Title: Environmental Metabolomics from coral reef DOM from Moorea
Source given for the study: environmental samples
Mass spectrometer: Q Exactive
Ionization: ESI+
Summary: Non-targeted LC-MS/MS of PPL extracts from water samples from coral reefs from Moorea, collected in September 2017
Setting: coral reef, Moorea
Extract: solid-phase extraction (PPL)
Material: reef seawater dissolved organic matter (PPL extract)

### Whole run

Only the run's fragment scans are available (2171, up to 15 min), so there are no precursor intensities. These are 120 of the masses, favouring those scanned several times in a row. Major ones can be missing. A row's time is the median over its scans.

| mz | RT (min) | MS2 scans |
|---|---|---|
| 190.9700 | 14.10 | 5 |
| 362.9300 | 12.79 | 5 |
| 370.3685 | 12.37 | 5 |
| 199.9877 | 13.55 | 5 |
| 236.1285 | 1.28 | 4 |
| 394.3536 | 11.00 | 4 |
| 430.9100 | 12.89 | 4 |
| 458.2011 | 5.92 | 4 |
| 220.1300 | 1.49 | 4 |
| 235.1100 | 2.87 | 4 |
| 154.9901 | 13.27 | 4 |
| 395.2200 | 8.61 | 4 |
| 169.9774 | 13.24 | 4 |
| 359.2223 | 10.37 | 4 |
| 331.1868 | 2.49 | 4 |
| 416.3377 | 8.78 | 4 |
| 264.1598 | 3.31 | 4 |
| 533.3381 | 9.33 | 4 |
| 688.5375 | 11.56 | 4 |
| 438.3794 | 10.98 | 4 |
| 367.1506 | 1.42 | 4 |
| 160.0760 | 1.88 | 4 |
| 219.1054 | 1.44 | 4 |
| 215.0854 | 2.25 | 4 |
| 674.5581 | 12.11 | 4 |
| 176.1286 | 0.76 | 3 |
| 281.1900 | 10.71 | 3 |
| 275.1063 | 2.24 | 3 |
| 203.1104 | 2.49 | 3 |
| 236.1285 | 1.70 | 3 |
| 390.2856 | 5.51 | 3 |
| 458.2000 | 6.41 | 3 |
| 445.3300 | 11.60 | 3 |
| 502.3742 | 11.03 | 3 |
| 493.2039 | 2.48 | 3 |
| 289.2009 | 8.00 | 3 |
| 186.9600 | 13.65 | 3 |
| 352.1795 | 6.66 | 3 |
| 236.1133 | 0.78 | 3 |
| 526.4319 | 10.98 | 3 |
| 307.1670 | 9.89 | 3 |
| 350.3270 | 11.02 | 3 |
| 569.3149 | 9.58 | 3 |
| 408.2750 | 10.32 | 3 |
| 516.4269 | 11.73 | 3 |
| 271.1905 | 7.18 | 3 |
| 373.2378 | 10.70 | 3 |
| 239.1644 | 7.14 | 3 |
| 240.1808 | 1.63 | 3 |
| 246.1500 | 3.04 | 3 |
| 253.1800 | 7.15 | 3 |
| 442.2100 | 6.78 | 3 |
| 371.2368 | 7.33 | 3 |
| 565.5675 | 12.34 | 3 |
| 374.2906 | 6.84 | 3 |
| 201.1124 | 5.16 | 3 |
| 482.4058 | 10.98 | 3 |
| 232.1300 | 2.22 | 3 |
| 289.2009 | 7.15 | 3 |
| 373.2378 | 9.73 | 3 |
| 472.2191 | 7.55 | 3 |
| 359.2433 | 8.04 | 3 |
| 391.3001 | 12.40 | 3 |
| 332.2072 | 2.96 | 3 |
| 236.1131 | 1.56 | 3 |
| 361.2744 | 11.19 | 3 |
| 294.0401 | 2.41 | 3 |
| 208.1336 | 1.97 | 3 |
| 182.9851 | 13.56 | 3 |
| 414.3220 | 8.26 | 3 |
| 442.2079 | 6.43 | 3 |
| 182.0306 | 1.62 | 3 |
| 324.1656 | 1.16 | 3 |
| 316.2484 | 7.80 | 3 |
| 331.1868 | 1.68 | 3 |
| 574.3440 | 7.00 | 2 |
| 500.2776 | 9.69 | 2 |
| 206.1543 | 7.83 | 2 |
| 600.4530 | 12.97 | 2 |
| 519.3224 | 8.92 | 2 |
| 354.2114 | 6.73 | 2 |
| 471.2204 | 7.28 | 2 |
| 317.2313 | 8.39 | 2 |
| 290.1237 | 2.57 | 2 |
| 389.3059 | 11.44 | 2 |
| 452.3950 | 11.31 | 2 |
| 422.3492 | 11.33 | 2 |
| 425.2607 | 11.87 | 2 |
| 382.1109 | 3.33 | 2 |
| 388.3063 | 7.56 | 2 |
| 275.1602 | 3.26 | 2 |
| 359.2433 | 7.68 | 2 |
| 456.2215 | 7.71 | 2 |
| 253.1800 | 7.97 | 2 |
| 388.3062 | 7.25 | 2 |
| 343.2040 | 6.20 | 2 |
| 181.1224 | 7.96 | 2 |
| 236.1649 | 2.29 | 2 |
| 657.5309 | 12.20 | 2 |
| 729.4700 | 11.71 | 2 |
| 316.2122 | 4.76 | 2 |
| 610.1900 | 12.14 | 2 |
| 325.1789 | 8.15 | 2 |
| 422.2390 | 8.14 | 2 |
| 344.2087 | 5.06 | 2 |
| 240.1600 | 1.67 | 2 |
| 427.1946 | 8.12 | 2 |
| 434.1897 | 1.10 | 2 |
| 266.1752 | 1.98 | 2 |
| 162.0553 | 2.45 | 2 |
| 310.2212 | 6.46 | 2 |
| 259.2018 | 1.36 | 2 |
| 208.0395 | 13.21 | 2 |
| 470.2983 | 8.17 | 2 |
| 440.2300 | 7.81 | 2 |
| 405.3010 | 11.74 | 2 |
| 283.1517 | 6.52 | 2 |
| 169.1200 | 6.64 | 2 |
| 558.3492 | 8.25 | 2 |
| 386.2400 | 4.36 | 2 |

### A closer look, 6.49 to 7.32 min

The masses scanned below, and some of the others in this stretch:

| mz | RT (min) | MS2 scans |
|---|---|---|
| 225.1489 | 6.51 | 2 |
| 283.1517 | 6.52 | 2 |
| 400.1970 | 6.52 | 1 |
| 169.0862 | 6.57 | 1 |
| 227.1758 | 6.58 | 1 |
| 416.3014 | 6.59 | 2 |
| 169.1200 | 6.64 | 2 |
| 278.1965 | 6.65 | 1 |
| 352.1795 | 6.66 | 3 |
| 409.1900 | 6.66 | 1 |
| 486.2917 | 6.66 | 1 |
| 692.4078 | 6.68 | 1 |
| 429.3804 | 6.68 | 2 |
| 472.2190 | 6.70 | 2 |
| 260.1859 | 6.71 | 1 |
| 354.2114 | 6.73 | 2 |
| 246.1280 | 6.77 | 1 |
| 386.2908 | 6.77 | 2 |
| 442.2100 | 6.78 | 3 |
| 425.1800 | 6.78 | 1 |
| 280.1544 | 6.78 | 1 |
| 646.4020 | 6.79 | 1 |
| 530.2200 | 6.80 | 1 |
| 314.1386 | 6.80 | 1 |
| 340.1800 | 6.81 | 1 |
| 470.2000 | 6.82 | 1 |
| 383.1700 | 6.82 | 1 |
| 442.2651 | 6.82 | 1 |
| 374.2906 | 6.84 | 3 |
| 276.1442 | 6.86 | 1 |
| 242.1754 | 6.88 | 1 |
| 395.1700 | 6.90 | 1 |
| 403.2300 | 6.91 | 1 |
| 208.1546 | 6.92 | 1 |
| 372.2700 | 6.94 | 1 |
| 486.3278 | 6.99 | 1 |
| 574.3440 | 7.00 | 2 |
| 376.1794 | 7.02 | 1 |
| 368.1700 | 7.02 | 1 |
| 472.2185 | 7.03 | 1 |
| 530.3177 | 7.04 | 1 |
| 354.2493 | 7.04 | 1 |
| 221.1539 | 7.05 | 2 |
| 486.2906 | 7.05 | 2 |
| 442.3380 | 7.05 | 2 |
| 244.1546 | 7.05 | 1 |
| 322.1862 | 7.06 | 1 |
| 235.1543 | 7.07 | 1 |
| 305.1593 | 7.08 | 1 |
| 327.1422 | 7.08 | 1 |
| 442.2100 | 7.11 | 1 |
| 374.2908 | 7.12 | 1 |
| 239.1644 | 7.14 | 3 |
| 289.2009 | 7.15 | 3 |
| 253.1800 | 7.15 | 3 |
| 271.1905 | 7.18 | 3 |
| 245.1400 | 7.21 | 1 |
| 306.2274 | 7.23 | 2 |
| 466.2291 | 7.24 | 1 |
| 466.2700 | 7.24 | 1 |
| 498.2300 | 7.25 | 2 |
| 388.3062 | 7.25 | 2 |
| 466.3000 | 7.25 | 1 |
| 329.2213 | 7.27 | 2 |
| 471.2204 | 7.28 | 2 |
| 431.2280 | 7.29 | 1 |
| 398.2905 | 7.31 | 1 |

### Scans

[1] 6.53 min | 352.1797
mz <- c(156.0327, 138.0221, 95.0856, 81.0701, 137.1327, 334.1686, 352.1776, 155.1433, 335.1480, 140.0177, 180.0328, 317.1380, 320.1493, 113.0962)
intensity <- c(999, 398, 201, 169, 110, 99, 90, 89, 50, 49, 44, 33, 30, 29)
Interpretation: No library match. Candidate ion formulas, none certain: C15H30NO6S+, score 0.46. Small ions: 155.1433 C10H19O+, 137.1327 C10H17+, 95.0856 C7H11+, 81.0701 C6H9+.

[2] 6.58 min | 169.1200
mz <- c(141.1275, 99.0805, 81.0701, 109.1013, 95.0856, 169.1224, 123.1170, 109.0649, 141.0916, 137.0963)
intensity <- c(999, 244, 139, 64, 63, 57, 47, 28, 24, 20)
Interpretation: Ion C10H17O2+, likely [M+H]+ of C10H16O2; structure open.
Assigned peaks:
  81.0701: C6H9+ loss of C4H8O2
  95.0856: C7H11+ loss of C3H6O2
  99.0805: C6H11O+ loss of C4H6O
  109.1013: C8H13+ loss of C2H4O2
  123.1170: C9H15+ loss of CH2O2
  141.1275: C9H17O+ loss of CO
  169.1224: C10H17O2+ precursor

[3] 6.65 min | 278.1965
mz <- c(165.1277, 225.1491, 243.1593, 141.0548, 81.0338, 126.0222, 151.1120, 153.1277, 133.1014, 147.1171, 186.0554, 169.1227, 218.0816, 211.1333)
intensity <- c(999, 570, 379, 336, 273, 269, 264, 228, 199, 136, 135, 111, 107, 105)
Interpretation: Ion C13H28NO5+, likely [M+NH4]+ of C13H24O5; structure open.
Assigned peaks:
  81.0338: C5H5O+
  133.1014: C10H13+
  141.0548: C7H9O3+
  147.1171: C11H15+
  151.1120: C10H15O+
  153.1277: C10H17O+
  165.1277: C11H17O+
  169.1227: C10H17O2+
  211.1333: C12H19O3+
  225.1491: C13H21O3+ loss of 2 H2O + NH3
  243.1593: C13H23O4+ loss of H2O + NH3

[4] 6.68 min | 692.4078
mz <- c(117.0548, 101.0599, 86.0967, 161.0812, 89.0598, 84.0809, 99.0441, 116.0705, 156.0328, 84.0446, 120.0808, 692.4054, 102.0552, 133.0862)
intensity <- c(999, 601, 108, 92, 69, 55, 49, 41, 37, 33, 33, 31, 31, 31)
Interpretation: Ion C30H62NO16+, likely [M+NH4]+ of C30H58O16; structure open. Likely class: Carboxylic acids and derivatives.
Candidates for C30H58O16 [M+NH4]+, with the chance of each:
  COC(=O)CCOCCOCCOCCOCCOCCOCCOCCOCCOCCOCCOCCOCCC(=O)OC (0.16)
  CCOC(=O)CCOCCOCCOCCOCCOCCOCCOCCOCCOCCOCCOCCOCC(=O)OC (0.13)
  CCC(=O)OCCOCCOCCOCCOCCOCCOCCOCCOCCOCCOCCOCCOCC(=O)OC (in silico) (0.04)
  none of these (0.67)
Assigned peaks:
  89.0598: C4H9O2+
  99.0441: C5H7O2+
  101.0599: C5H9O2+
  117.0548: C5H9O3+
  161.0812: C7H13O4+
  692.4054: C30H62NO16+ precursor

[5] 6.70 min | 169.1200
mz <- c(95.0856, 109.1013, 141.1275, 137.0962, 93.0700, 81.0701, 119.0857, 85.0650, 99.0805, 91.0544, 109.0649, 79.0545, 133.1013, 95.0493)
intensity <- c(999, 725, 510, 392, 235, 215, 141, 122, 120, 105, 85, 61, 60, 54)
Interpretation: Ion C10H17O2+, likely [M+H]+ of C10H16O2; structure open.
Assigned peaks:
  79.0545: C6H7+ loss of C4H10O2
  81.0701: C6H9+ loss of C4H8O2
  85.0650: C5H9O+ loss of C5H8O
  91.0544: C7H7+
  93.0700: C7H9+ loss of C3H8O2
  95.0493: C6H7O+ loss of C4H10O
  95.0856: C7H11+ loss of C3H6O2
  99.0805: C6H11O+ loss of C4H6O
  109.0649: C7H9O+ loss of C3H8O
  109.1013: C8H13+ loss of C2H4O2
  119.0857: C9H11+
  133.1013: C10H13+ loss of 2 H2O
  137.0962: C9H13O+ loss of CH4O
  141.1275: C9H17O+ loss of CO

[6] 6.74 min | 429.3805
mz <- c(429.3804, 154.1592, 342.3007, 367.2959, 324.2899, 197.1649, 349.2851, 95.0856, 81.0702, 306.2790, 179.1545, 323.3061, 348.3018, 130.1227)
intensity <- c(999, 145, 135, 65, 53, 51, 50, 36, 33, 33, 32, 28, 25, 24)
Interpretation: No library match. Candidate ion formulas, none certain: C23H49N4O3+, score 0.13. Small ions: 154.1592 C10H20N+, 130.1227 C7H16NO+, 95.0856 C7H11+, 81.0702 C6H9+.

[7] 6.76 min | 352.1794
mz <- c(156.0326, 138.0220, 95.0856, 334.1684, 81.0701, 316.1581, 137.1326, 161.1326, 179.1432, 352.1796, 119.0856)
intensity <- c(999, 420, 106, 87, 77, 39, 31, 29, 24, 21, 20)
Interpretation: Formula only (level 4): C15H29NO6S, [M+H]+.
Assigned peaks:
  81.0701: C6H9+
  95.0856: C7H11+
  138.0220: C3H8NO3S+
  156.0326: C3H10NO4S+
  334.1684: C15H28NO5S+ loss of H2O
  352.1796: C15H30NO6S+ precursor

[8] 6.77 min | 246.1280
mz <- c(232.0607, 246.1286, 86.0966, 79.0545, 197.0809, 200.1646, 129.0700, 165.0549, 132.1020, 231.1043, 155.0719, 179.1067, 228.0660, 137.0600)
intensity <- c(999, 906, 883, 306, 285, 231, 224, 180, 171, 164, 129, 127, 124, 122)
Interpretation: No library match. No confident formula. Small ions: 132.1020 C6H14NO2+, 86.0966 C5H12N+, 79.0545 C6H7+.

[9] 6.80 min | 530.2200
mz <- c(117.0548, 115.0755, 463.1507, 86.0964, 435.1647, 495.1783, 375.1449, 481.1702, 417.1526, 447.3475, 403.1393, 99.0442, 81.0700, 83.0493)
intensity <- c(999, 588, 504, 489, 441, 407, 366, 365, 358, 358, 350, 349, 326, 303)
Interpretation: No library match. No confident formula. Small ions: 117.0548 C5H9O3+, 115.0755 C6H11O2+, 99.0442 C5H7O2+, 86.0964 C5H12N+, 83.0493 C5H7O+, 81.0700 C6H9+.

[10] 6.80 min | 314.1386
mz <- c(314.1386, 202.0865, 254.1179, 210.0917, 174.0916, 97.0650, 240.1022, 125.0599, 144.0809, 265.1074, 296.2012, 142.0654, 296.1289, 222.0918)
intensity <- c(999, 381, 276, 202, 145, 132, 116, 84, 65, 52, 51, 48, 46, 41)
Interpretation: Tentative composition C18H20NO4+.
Assigned peaks:
  97.0650: C6H9O+
  125.0599: C7H9O2+
  142.0654: C10H8N+
  144.0809: C10H10N+
  174.0916: C11H12NO+
  202.0865: C12H12NO2+
  210.0917: C14H12NO+
  222.0918: C15H12NO+ loss of C3H8O3
  240.1022: C15H14NO2+ loss of C3H6O2
  254.1179: C16H16NO2+ loss of C2H4O2
  296.1289: C18H18NO3+ loss of H2O
  314.1386: C18H20NO4+ precursor

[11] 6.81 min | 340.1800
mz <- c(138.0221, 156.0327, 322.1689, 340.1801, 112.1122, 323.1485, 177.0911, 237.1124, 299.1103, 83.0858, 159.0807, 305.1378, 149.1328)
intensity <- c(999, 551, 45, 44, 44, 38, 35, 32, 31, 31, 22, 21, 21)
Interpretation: Ion C14H30NO6S+, likely [M+H]+ of C14H29NO6S; structure open.
Assigned peaks:
  112.1122: C7H14N+
  138.0221: C3H8NO3S+
  156.0327: C3H10NO4S+
  322.1689: C14H28NO5S+ loss of H2O
  340.1801: C14H30NO6S+ precursor

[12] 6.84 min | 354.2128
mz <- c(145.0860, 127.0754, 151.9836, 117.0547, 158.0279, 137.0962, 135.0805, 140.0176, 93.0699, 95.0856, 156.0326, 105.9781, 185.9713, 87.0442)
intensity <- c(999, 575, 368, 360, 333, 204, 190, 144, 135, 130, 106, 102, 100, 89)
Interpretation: Ion formula C15H32NO8+; adduct and structure open. This scan alone may not settle the call.
Assigned peaks:
  87.0442: C4H7O2+
  93.0699: C7H9+
  95.0856: C7H11+
  117.0547: C5H9O3+
  127.0754: C7H11O2+
  135.0805: C9H11O+
  137.0962: C9H13O+
  145.0860: C7H13O3+
  151.9836: C2H2NO7+

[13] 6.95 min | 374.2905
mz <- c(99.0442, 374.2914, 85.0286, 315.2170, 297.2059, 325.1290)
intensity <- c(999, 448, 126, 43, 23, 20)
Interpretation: Ion formula C20H40NO5+; adduct and structure open.
Assigned peaks:
  85.0286: C4H5O2+
  99.0442: C5H7O2+
  315.2170: C17H31O5+ loss of C3H9N
  374.2914: C20H40NO5+ precursor

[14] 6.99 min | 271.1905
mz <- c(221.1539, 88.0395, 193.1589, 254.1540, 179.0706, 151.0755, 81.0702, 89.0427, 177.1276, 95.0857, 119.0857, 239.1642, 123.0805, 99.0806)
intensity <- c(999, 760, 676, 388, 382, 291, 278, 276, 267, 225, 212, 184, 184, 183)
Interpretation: Ion C15H27O4+, likely [M+H]+ of C15H26O4; structure open. This scan alone may not settle the call.
Assigned peaks:
  81.0702: C6H9+
  95.0857: C7H11+
  99.0806: C6H11O+
  119.0857: C9H11+
  123.0805: C8H11O+
  177.1276: C12H17O+
  193.1589: C13H21O+ loss of C2H6O3
  221.1539: C14H21O2+
  239.1642: C14H23O3+ loss of CH4O

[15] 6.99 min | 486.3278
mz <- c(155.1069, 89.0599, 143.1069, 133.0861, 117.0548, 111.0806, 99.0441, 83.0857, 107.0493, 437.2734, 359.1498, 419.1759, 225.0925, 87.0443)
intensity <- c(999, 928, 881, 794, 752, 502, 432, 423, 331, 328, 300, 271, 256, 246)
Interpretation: Ion C22H48NO10+, likely [M+NH4]+ of C22H44O10; structure open.
Assigned peaks:
  83.0857: C6H11+
  87.0443: C4H7O2+
  89.0599: C4H9O2+
  99.0441: C5H7O2+
  107.0493: C7H7O+
  111.0806: C7H11O+
  117.0548: C5H9O3+
  133.0861: C6H13O3+
  143.1069: C8H15O2+
  155.1069: C9H15O2+
  437.2734: C21H41O9+

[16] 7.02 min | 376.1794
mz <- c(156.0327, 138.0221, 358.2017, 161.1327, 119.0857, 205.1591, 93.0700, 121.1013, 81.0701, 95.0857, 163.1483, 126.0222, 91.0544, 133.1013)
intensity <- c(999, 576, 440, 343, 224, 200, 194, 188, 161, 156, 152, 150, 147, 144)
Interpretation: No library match. No confident formula. Small ions: 163.1483 C12H19+, 161.1327 C12H17+, 133.1013 C10H13+, 121.1013 C9H13+, 119.0857 C9H11+, 95.0857 C7H11+, 93.0700 C7H9+, 91.0544 C7H7+, 81.0701 C6H9+.

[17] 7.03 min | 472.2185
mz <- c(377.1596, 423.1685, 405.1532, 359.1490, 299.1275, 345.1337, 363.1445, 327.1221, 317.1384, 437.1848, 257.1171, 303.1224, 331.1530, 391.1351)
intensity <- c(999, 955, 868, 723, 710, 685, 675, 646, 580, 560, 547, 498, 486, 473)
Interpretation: Ion C22H34NO10+, likely [M+NH4]+ of C22H30O10; structure open.

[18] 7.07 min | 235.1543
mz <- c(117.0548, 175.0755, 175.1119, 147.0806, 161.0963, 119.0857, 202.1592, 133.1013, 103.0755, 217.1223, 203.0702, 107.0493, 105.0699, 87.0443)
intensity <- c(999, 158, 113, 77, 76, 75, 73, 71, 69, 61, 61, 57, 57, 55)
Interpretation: Ion C11H23O5+, likely [M+H]+ of C11H22O5; structure open.
Assigned peaks:
  87.0443: C4H7O2+
  103.0755: C5H11O2+
  105.0699: C8H9+
  107.0493: C7H7O+
  117.0548: C5H9O3+
  119.0857: C9H11+
  133.1013: C10H13+
  147.0806: C10H11O+

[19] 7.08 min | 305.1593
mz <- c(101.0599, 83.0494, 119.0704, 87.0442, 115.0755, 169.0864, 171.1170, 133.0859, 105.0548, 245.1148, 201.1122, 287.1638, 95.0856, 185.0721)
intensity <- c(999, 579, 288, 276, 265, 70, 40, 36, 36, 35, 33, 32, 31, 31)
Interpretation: Ion C14H25O7+, likely [M+H]+ of C14H24O7; structure open.
Assigned peaks:
  83.0494: C5H7O+
  87.0442: C4H7O2+
  101.0599: C5H9O2+
  115.0755: C6H11O2+
  119.0704: C5H11O3+
  169.0864: C9H13O3+

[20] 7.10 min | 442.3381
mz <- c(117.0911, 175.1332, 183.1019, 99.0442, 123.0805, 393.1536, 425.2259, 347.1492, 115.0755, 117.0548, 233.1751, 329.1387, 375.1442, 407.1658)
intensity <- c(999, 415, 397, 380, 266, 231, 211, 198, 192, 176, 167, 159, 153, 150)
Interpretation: Tentatively PPG (7), CC(O)COC(C)COC(C)COC(C)COC(C)COC(C)COC(C)CO or a related isomer (C21H44O8, [M+NH4]+).
Candidates for C21H44O8 [M+NH4]+, with the chance of each:
  PPG (7), CC(O)COC(C)COC(C)COC(C)COC(C)COC(C)COC(C)CO (0.07)
  OCCCOCCCOCCCOCCCOCCCOCCCOCCCO (0.03)
  none of these (0.90)
Assigned peaks:
  99.0442: C5H7O2+
  115.0755: C6H11O2+
  117.0548: C5H9O3+
  117.0911: C6H13O2+
  123.0805: C8H11O+
  175.1332: C9H19O3+
  183.1019: C10H15O3+
  233.1751: C12H25O4+

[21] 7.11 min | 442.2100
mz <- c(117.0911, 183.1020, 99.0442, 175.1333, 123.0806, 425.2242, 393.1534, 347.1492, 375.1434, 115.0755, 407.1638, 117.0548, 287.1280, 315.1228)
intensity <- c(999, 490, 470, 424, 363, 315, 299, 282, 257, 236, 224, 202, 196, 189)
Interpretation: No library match. No confident formula. Small ions: 123.0806 C8H11O+, 117.0911 C6H13O2+, 117.0548 C5H9O3+, 115.0755 C6H11O2+, 99.0442 C5H7O2+.

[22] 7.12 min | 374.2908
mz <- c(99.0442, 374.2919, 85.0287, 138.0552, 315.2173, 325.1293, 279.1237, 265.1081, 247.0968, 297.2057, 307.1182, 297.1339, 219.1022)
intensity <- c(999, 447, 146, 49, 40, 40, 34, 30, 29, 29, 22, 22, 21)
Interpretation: Ion formula C20H40NO5+; adduct and structure open.
Assigned peaks:
  85.0287: C4H5O2+
  99.0442: C5H7O2+
  138.0552: C7H8NO2+
  315.2173: C17H31O5+ loss of C3H9N
  374.2919: C20H40NO5+ precursor

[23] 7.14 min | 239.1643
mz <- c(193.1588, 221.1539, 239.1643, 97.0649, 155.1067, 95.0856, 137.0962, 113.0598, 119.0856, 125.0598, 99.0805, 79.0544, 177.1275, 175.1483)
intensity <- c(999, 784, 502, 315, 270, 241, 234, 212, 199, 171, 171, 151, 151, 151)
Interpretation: Ion formula C14H23O3+; adduct and structure open.
Assigned peaks:
  79.0544: C6H7+
  95.0856: C7H11+
  97.0649: C6H9O+
  99.0805: C6H11O+
  113.0598: C6H9O2+
  119.0856: C9H11+
  125.0598: C7H9O2+
  137.0962: C9H13O+
  155.1067: C9H15O2+ loss of C5H8O
  175.1483: C13H19+ loss of CH2O2 + H2O
  177.1275: C12H17O+ loss of C2H6O2
  193.1588: C13H21O+ loss of CH2O2
  221.1539: C14H21O2+ loss of H2O
  239.1643: C14H23O3+ precursor

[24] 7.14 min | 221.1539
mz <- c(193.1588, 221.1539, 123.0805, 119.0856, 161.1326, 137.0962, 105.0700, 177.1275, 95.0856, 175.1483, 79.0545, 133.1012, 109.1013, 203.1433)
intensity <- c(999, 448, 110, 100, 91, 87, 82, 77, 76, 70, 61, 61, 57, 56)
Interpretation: Ion formula C14H21O2+; adduct and structure open.
Assigned peaks:
  79.0545: C6H7+
  95.0856: C7H11+
  105.0700: C8H9+
  109.1013: C8H13+
  119.0856: C9H11+
  123.0805: C8H11O+ loss of C6H10O
  133.1012: C10H13+ loss of C4H8O2
  137.0962: C9H13O+ loss of C5H8O
  161.1326: C12H17+ loss of C2H4O2
  175.1483: C13H19+ loss of CH2O2
  177.1275: C12H17O+ loss of C2H4O
  193.1588: C13H21O+ loss of CO
  203.1433: C14H19O+ loss of H2O
  221.1539: C14H21O2+ precursor

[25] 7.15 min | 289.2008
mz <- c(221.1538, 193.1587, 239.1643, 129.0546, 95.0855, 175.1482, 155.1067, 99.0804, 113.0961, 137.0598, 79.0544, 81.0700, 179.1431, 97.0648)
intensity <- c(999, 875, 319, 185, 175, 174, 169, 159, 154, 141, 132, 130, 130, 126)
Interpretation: Ion C15H29O5+, likely [M+H]+ of C15H28O5; structure open.
Assigned peaks:
  79.0544: C6H7+
  81.0700: C6H9+
  95.0855: C7H11+
  97.0648: C6H9O+
  99.0804: C6H11O+
  113.0961: C7H13O+
  129.0546: C6H9O3+
  137.0598: C8H9O2+
  155.1067: C9H15O2+
  175.1482: C13H19+
  179.1431: C12H19O+
  193.1587: C13H21O+
  221.1538: C14H21O2+
  239.1643: C14H23O3+

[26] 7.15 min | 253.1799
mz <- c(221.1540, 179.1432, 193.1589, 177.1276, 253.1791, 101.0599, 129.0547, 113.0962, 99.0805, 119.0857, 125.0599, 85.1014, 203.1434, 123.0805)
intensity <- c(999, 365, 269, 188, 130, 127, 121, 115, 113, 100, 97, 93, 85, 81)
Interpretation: Appears at about the same time as scan 25, and together they fit one molecule, C15H28O5, as [M+H]+ there and [M+H-2H2O]+ here. That would make the ion C15H25O3+.
Assigned peaks:
  85.1014: C6H13+
  113.0962: C7H13O+
  119.0857: C9H11+
  123.0805: C8H11O+
  177.1276: C12H17O+ loss of C3H8O2
  179.1432: C12H19O+ loss of C3H6O2
  193.1589: C13H21O+ loss of C2H4O2
  203.1434: C14H19O+
  221.1540: C14H21O2+ loss of CH4O
  253.1791: C15H25O3+ precursor

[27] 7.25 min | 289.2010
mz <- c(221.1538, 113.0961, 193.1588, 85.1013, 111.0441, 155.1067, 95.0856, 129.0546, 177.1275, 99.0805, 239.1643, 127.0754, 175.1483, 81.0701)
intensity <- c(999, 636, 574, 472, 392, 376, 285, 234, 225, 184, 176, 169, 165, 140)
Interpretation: Ion C15H29O5+, likely [M+H]+ of C15H28O5; structure open.
Assigned peaks:
  81.0701: C6H9+
  85.1013: C6H13+
  95.0856: C7H11+
  99.0805: C6H11O+
  111.0441: C6H7O2+
  113.0961: C7H13O+
  127.0754: C7H11O2+
  129.0546: C6H9O3+
  155.1067: C9H15O2+
  175.1483: C13H19+
  177.1275: C12H17O+
  193.1588: C13H21O+
  221.1538: C14H21O2+
  239.1643: C14H23O3+

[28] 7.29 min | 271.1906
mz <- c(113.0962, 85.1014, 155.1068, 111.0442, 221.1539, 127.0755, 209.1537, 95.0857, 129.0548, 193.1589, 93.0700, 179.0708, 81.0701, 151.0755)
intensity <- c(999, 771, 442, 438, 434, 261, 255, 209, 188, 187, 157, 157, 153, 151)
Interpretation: Comes out with scan 25, and together they fit one molecule, C15H28O5, as [M+H]+ there and [M+H-H2O]+ here. The ion is then C15H27O4+.
Assigned peaks:
  81.0701: C6H9+
  85.1014: C6H13+
  93.0700: C7H9+
  95.0857: C7H11+
  111.0442: C6H7O2+
  113.0962: C7H13O+
  127.0755: C7H11O2+
  129.0548: C6H9O3+
  155.1068: C9H15O2+
  193.1589: C13H21O+ loss of C2H6O3
  209.1537: C13H21O2+ loss of C2H6O2
  221.1539: C14H21O2+

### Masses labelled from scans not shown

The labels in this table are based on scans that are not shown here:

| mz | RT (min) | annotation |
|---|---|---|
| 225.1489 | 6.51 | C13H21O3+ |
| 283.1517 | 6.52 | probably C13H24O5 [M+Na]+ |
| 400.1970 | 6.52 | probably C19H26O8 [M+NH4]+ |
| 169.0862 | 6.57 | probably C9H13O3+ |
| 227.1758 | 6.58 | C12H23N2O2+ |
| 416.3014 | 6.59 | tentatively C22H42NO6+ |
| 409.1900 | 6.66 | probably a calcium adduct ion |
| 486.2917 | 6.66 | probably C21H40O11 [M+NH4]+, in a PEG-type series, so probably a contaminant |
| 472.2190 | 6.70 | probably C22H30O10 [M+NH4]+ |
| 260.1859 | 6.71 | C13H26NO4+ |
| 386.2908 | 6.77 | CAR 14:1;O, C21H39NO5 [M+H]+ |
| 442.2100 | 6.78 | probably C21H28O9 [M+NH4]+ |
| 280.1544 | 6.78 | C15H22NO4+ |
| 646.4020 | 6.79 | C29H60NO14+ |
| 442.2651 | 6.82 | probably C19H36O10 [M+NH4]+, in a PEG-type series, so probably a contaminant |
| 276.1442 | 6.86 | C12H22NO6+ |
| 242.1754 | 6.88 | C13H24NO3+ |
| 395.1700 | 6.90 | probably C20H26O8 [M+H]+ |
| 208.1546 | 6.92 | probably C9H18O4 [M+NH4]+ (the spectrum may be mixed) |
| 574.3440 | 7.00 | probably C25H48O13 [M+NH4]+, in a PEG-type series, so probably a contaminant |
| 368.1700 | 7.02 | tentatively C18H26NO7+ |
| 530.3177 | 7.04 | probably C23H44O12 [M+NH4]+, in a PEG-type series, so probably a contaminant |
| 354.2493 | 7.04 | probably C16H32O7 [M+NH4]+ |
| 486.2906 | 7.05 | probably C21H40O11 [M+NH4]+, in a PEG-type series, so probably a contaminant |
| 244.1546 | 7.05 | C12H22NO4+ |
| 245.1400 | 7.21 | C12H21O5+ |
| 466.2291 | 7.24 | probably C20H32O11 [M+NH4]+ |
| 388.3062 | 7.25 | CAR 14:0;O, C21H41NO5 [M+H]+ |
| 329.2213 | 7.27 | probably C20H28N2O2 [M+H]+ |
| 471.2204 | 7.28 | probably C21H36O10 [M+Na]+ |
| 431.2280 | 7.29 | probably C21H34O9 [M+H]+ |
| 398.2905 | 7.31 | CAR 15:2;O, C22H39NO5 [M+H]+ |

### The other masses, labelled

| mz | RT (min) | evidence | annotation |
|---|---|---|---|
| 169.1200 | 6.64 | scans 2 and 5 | probably C10H16O2 [M+H]+ |
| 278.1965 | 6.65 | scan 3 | probably C13H24O5 [M+NH4]+ |
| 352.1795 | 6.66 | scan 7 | probably C15H29NO6S [M+H]+ |
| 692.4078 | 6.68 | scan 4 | probably C30H58O16 [M+NH4]+ |
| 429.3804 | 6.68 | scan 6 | no label |
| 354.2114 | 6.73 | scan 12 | probably C15H32NO8+ |
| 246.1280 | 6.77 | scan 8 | no label |
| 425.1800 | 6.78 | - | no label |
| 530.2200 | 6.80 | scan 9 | no label |
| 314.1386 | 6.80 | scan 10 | tentatively C18H20NO4+ |
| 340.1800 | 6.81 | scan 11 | probably C14H29NO6S [M+H]+ |
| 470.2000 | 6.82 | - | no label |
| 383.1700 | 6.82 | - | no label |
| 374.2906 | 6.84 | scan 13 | C20H40NO5+ |
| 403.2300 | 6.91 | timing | probably [2M+Na]+ of the molecule that gives 208.1546 (C9H18O4) |
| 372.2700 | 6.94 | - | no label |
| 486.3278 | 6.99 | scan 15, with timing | probably [2M+NH4]+ of the molecule that gives 235.1543 (C11H22O5) |
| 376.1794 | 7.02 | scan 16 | no label |
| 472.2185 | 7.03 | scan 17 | probably C22H30O10 [M+NH4]+ |
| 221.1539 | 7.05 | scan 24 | C14H21O2+ |
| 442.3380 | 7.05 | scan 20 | tentatively PPG (7) or an isomer, C21H44O8 [M+NH4]+, usually a lab contaminant |
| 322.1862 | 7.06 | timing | probably [M+NH4]+ of the molecule that gives 305.1593 (C14H24O7) |
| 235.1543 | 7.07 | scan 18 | probably C11H22O5 [M+H]+ |
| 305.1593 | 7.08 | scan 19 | probably C14H24O7 [M+H]+ |
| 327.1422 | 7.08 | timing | probably [M+Na]+ of the molecule that gives 305.1593 (C14H24O7) |
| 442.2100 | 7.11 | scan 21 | no label |
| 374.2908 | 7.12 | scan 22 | C20H40NO5+ |
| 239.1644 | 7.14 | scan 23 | C14H23O3+ |
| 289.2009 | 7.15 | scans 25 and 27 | probably C15H28O5 [M+H]+ |
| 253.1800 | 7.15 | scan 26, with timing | probably [M+H-2H2O]+ of the molecule that gives 289.2009 (C15H28O5) |
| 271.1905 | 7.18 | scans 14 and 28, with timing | probably [M+H-H2O]+ of the molecule that gives 289.2009 (C15H28O5) |
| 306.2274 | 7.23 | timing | probably [M+NH4]+ of the molecule that gives 289.2009 (C15H28O5) |
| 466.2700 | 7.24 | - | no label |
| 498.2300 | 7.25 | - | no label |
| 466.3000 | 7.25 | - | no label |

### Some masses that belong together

- At 6.92 min, 2 masses probably come from one molecule, C9H18O4: 208.1546 [M+NH4]+ and 403.2300 [2M+Na]+.
- At 7.07 min, 2 masses probably come from one molecule, C11H22O5: 235.1543 [M+H]+ and 486.3278 [2M+NH4]+.
- At 7.08 min, 3 masses probably come from one molecule, C14H24O7: 305.1593 [M+H]+, 327.1422 [M+Na]+ and 322.1862 [M+NH4]+.
- At 7.15 min, 4 masses probably come from one molecule, C15H28O5: 289.2009 [M+H]+, 306.2274 [M+NH4]+, 271.1905 [M+H-H2O]+ and 253.1800 [M+H-2H2O]+.